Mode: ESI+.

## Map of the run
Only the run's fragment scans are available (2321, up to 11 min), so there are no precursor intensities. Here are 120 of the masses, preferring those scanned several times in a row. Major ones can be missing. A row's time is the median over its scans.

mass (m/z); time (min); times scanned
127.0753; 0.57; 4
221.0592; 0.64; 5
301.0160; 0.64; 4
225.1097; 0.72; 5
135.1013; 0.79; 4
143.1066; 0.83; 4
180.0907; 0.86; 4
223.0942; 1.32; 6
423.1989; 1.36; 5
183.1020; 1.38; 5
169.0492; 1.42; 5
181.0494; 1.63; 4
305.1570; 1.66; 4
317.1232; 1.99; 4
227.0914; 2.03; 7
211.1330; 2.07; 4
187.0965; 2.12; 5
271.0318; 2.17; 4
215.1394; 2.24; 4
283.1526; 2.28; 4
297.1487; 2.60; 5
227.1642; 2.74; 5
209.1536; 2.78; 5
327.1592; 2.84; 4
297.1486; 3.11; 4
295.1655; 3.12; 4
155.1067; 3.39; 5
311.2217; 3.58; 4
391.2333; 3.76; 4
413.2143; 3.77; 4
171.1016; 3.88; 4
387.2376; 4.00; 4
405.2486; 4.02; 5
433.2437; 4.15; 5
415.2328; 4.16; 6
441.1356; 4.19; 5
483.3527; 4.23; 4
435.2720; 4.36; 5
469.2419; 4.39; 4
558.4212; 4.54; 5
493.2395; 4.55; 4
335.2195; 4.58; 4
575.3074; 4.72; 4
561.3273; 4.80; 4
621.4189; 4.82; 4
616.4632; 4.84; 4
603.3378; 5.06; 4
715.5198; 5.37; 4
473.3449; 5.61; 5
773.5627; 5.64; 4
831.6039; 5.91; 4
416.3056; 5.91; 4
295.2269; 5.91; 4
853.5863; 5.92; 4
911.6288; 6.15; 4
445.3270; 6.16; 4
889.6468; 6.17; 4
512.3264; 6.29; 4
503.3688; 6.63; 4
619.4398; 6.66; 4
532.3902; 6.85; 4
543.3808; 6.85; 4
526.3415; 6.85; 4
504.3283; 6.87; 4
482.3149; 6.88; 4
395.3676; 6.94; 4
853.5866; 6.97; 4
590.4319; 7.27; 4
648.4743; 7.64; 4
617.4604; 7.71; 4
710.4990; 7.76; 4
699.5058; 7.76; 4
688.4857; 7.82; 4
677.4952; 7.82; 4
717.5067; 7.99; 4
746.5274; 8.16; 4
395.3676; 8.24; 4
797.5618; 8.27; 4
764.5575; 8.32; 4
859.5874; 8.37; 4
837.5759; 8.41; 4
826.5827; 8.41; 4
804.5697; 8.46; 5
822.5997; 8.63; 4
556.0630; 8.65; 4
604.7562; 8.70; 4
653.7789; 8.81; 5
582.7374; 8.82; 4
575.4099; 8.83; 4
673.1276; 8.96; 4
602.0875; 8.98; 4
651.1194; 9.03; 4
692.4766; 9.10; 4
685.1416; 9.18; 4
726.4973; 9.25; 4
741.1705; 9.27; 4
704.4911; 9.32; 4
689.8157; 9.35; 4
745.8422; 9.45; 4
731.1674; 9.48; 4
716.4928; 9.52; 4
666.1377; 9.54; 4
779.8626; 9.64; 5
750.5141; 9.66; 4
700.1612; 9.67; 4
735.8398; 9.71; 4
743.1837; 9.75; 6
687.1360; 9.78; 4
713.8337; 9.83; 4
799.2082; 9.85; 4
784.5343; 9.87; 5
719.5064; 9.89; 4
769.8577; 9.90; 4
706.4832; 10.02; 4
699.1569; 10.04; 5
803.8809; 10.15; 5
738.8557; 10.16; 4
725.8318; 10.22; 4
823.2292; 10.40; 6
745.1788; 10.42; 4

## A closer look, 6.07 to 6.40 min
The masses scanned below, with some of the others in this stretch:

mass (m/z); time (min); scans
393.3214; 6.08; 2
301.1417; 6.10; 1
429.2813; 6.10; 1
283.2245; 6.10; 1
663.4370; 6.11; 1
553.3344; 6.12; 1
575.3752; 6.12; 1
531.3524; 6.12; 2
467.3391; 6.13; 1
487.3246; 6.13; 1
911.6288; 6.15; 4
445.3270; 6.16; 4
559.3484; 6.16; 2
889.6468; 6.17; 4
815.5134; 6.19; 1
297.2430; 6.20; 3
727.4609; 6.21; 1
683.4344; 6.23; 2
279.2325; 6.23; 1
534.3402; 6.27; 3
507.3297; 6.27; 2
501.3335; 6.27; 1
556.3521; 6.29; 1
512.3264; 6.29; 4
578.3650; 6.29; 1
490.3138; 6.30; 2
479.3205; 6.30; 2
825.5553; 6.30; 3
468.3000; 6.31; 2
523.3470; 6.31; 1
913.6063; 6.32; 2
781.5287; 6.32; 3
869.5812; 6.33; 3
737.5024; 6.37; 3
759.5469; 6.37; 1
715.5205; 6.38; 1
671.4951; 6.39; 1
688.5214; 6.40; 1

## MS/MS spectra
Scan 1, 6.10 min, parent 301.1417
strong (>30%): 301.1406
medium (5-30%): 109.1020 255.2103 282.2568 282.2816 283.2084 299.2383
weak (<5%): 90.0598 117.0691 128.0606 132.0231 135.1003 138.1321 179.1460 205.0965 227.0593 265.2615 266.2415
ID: Tentative composition C16H22NaO4+. A better scan would help confirm this.

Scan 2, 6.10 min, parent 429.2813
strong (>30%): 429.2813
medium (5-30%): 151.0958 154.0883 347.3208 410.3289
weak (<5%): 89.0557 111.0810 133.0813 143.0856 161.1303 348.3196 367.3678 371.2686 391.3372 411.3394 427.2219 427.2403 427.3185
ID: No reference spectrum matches. Formula: undetermined. Small ions: 143.0856 C11H11+.

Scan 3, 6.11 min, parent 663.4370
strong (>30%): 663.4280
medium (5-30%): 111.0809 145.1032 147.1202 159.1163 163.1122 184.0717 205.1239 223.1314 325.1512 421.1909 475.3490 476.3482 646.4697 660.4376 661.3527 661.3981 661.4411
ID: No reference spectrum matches. Formula: undetermined. Small ions: 159.1163 C12H15+, 111.0809 C7H11O+.

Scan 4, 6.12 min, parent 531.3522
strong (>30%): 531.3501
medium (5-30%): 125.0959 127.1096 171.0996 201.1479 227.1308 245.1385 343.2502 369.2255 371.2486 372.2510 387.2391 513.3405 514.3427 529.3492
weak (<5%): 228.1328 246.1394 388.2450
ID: Tentative composition C28H51O9+.

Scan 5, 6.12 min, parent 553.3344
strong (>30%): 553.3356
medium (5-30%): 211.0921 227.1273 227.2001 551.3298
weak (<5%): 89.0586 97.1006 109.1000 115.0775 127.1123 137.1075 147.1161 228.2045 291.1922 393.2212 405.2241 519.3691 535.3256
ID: Tentative composition C30H49O9+. A better scan would help confirm this.

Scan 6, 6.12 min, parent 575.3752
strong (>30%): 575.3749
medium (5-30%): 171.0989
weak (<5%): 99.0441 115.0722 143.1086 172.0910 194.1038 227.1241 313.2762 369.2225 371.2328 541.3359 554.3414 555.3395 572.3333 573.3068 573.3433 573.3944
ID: Tentative composition C28H56NaO10+. A better scan would help confirm this.

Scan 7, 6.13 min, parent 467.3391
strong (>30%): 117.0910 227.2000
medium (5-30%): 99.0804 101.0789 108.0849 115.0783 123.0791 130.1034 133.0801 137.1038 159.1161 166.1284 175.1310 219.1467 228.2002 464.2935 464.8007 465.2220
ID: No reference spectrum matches. Formula: undetermined. Small ions: 159.1161 C12H15+, 117.0910 C6H13O2+, 99.0804 C6H11O+.

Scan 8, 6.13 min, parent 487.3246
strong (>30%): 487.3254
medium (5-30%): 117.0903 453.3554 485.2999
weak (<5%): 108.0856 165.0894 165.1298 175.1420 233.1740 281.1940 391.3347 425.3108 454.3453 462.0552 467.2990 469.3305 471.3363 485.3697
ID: Tentative composition C24H48NaO8+. Another ion of the same compound would help confirm this.

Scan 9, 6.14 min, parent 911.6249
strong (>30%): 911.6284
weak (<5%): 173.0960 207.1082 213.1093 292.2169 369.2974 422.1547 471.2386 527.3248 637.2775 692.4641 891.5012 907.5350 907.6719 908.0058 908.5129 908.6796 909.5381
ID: Ion formula C45H92NaO16+; adduct and structure open. Another ion of the same compound would help confirm this.

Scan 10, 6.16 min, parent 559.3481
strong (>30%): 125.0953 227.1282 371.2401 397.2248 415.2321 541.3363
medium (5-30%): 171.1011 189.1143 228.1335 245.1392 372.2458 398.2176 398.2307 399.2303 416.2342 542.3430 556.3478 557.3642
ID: Tentative composition C29H51O10+.
Peaks:
- 125.0953 C8H13O+
- 171.1011 C9H15O3+
- 227.1282 C12H19O4+
- 415.2321 C21H35O8+ (loss of C8H16O2)
- 541.3363 C29H49O9+ (loss of H2O)
- 542.3430 C29H50O9+•

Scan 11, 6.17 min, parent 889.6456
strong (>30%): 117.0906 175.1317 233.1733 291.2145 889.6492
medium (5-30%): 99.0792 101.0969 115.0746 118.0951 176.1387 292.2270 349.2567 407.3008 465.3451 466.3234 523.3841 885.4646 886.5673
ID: Tentatively CC(O)COC(C)COC(C)COC(C)COC(C)COC(C)COC(C)COC(C)COC(C)COC(C)COC(C)COC(C)COC(C)COC(C)COC(C)CO (C45H92O16, [M+H]+). A better scan would help confirm this.
Peaks:
- 101.0969 C6H13O+
- 115.0746 C6H11O2+
- 117.0906 C6H13O2+
- 175.1317 C9H19O3+
- 407.3008 C21H43O7+
- 523.3841 C27H55O9+
- 889.6492 precursor
Chance of each structure for C45H92O16 [M+H]+:
- CC(O)COC(C)COC(C)COC(C)COC(C)COC(C)COC(C)COC(C)COC(C)COC(C)COC(C)COC(C)COC(C)COC(C)COC(C)CO, p=65%
- other, p=35%

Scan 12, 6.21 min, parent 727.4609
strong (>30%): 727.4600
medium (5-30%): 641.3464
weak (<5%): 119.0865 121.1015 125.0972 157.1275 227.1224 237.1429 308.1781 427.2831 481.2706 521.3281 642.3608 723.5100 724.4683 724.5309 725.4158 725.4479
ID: Tentative composition C39H67O12+. A better scan would help confirm this.

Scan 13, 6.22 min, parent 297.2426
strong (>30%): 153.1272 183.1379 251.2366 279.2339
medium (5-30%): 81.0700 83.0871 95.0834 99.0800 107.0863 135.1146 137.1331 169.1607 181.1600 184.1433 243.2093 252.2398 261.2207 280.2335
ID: Ion C18H33O3+, likely [M+H]+ of C18H32O3; structure open.
Peaks:
- 81.0700 C6H9+
- 99.0800 C6H11O+ (loss of C12H22O2)
- 107.0863 C8H11+ (loss of C10H22O3)
- 137.1331 C10H17+ (loss of C8H16O3)
- 153.1272 C10H17O+ (loss of C8H16O2)
- 183.1379 C11H19O2+ (loss of C7H14O)
- 251.2366 C17H31O+ (loss of CH2O2)
- 261.2207 C18H29O+ (loss of 2 H2O)

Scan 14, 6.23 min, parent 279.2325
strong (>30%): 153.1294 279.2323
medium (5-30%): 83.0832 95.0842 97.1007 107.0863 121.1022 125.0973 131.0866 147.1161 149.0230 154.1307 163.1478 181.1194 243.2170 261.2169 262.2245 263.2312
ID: Tentative composition C18H31O2+.

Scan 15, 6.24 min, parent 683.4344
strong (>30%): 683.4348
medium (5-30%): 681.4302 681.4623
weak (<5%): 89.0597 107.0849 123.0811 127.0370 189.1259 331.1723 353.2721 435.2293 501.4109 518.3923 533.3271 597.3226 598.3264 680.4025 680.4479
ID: Tentative composition C37H63O11+. A better scan would help confirm this.

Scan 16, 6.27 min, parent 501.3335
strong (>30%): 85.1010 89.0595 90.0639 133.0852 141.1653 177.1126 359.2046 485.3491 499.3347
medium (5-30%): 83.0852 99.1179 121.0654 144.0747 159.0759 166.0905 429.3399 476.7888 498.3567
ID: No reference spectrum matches. Formula: undetermined. Small ions: 159.0759 C6H11N2O3+, 89.0595 C4H9O2+, 85.1010 C6H13+, 83.0852 C6H11+. Often a marker: 89.0595 (polyethylene glycol unit); isomers are possible.

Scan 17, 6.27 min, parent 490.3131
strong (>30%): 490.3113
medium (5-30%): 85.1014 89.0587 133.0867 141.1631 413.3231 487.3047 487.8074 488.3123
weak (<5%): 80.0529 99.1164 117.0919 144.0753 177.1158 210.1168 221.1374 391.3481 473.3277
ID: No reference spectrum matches. Formula: undetermined. Small ions: 141.1631 C10H21+, 99.1164 C7H15+, 85.1014 C6H13+.

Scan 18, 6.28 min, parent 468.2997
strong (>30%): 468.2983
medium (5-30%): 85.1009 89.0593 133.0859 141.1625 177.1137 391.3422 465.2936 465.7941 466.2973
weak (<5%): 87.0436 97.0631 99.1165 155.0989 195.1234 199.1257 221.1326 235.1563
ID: Tentative composition C22H46NO7S+.

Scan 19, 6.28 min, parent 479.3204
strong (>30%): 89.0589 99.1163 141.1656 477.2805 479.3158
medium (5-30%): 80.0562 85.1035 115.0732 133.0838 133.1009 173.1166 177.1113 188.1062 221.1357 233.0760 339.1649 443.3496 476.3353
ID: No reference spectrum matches. Formula: undetermined. Small ions: 133.1009 C10H13+, 99.1163 C7H15+.

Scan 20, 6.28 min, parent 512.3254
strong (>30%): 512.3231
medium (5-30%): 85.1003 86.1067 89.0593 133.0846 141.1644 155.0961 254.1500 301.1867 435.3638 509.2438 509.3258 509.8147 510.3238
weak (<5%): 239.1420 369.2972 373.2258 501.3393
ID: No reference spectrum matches. Formula: undetermined. Small ions: 89.0593 C4H9O2+. Often a marker: 89.0593 (polyethylene glycol unit); isomers are possible.

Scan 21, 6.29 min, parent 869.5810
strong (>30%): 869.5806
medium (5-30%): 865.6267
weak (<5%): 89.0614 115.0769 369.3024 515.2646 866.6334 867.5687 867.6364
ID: Tentative composition C42H86NaO16+. Another ion of the same compound would help confirm this.

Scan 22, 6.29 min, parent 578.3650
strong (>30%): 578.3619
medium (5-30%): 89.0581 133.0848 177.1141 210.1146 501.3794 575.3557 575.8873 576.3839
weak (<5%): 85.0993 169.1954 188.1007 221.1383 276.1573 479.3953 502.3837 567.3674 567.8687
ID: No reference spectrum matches. Formula: undetermined. Small ions: 169.1954 C12H25+.

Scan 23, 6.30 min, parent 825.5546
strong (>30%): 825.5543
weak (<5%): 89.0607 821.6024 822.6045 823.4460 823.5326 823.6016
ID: Tentative composition C40H82NaO15+. Another ion of the same compound would help confirm this.

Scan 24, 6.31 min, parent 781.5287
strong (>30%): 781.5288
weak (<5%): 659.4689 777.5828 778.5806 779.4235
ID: Tentative composition C38H78NaO14+. Another ion of the same compound would help confirm this.

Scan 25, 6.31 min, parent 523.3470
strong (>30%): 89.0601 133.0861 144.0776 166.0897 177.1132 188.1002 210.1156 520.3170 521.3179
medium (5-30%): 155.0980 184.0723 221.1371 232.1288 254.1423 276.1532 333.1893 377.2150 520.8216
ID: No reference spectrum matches. Formula: undetermined. Small ions: 133.0861 C6H13O3+, 89.0601 C4H9O2+. Often a marker: 133.0861 (polyethylene glycol unit), 89.0601 (polyethylene glycol unit); isomers are possible.

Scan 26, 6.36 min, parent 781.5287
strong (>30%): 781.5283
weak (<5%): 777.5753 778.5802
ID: Tentative composition C38H78NaO14+. Another ion of the same compound would help confirm this.

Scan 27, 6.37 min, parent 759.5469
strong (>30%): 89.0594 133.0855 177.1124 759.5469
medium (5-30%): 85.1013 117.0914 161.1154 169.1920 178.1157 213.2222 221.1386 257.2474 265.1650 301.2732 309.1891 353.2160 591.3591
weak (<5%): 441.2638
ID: Tentatively CCCCCCCCCCCCOCCOCCOCCOCCOCCOCCOCCOCCOCCOCCOCCOCCOCCO or a related isomer (C38H78O14, [M+H]+). Class: Organooxygen compounds.
Peaks:
- 85.1013 C6H13+
- 89.0594 C4H9O2+
- 117.0914 C6H13O2+
- 133.0855 C6H13O3+
- 177.1124 C8H17O4+
- 221.1386 C10H21O5+
- 257.2474 C16H33O2+
- 265.1650 C12H25O6+
- 301.2732 C18H37O3+
- 353.2160 C16H33O8+
- 591.3591 C26H55O14+ (loss of C12H24)
- 759.5469 precursor
Chance of each structure for C38H78O14 [M+H]+:
- CCCCCCCCCCCCOCCOCCOCCOCCOCCOCCOCCOCCOCCOCCOCCOCCOCCO, p=38%
- other, p=62%

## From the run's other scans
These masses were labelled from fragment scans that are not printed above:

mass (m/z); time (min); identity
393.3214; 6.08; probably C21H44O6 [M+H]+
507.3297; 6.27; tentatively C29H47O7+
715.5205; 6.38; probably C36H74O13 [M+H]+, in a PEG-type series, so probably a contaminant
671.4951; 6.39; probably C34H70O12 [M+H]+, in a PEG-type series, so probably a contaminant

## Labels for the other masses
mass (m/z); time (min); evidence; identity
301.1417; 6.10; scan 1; tentatively C16H22NaO4+
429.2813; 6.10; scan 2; unknown
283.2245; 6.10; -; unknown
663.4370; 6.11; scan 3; unknown
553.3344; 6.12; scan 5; tentatively C30H49O9+
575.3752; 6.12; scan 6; tentatively C28H56NaO10+
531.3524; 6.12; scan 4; tentatively C28H51O9+
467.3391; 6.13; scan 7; unknown
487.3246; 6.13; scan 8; tentatively C24H48NaO8+
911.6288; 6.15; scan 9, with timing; probably [M+Na]+ of the molecule that gives 889.6468 (C45H92O16), usually a lab contaminant
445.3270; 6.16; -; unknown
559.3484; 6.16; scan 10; tentatively C29H51O10+
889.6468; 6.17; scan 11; tentatively CC(O)COC(C)COC(C)COC(C)COC(C)COC(C)COC(C)COC(C)COC(C)COC(C)COC(C)COC(C)COC(C)COC(C)COC(C)CO, C45H92O16 [M+H]+, usually a lab contaminant
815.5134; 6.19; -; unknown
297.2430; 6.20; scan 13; probably C18H32O3 [M+H]+
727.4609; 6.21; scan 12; tentatively C39H67O12+
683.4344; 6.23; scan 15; tentatively C37H63O11+
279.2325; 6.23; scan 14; tentatively C18H31O2+
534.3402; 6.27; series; likely a PEG-type polymer or detergent, one of a series with steps of C2H4O
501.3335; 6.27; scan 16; unknown
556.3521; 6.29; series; likely a PEG-type polymer or detergent, one of a series with steps of C2H4O
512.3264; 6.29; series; likely a PEG-type polymer or detergent, one of a series with steps of C2H4O
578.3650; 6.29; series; likely a PEG-type polymer or detergent, one of a series with steps of C2H4O
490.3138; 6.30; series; likely a PEG-type polymer or detergent, one of a series with steps of C2H4O
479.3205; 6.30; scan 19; unknown
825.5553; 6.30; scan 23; tentatively C40H82NaO15+, in a PEG-type series, so probably a contaminant
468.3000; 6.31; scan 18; tentatively C22H46NO7S+, in a PEG-type series, so probably a contaminant
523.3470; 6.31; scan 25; unknown
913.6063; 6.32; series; likely a PEG-type polymer or detergent, one of a series with steps of C2H4O
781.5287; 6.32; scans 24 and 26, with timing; probably [M+Na]+ of the molecule that gives 759.5469 (C38H78O14), usually a lab contaminant
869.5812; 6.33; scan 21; tentatively C42H86NaO16+, in a PEG-type series, so probably a contaminant
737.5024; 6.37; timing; probably [M+Na]+ of the molecule that gives 715.5205 (C36H74O13), in a PEG-type series, so probably a contaminant
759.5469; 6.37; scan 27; tentatively CCCCCCCCCCCCOCCOCCOCCOCCOCCOCCOCCOCCOCCOCCOCCOCCOCCO or an isomer, C38H78O14 [M+H]+, usually a lab contaminant
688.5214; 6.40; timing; probably [M+NH4]+ of the molecule that gives 671.4951 (C34H70O12), in a PEG-type series, so probably a contaminant

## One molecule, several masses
- At 6.17 min, 2 masses probably come from one molecule, tentatively CC(O)COC(C)COC(C)COC(C)COC(C)COC(C)COC(C)COC(C)COC(C)COC(C)COC(C)COC(C)COC(C)COC(C)COC(C)CO (C45H92O16), usually a lab contaminant: 889.6468 [M+H]+ and 911.6288 [M+Na]+.
- At 6.37 min, 2 masses probably come from one molecule, tentatively CCCCCCCCCCCCOCCOCCOCCOCCOCCOCCOCCOCCOCCOCCOCCOCCOCCO or an isomer (C38H78O14), usually a lab contaminant: 759.5469 [M+H]+ and 781.5287 [M+Na]+.
- At 6.38 min, 2 masses probably come from one molecule, C36H74O13, in a PEG-type series, so probably a contaminant: 715.5205 [M+H]+ and 737.5024 [M+Na]+.
- At 6.39 min, 2 masses probably come from one molecule, C34H70O12, in a PEG-type series, so probably a contaminant: 671.4951 [M+H]+ and 688.5214 [M+NH4]+.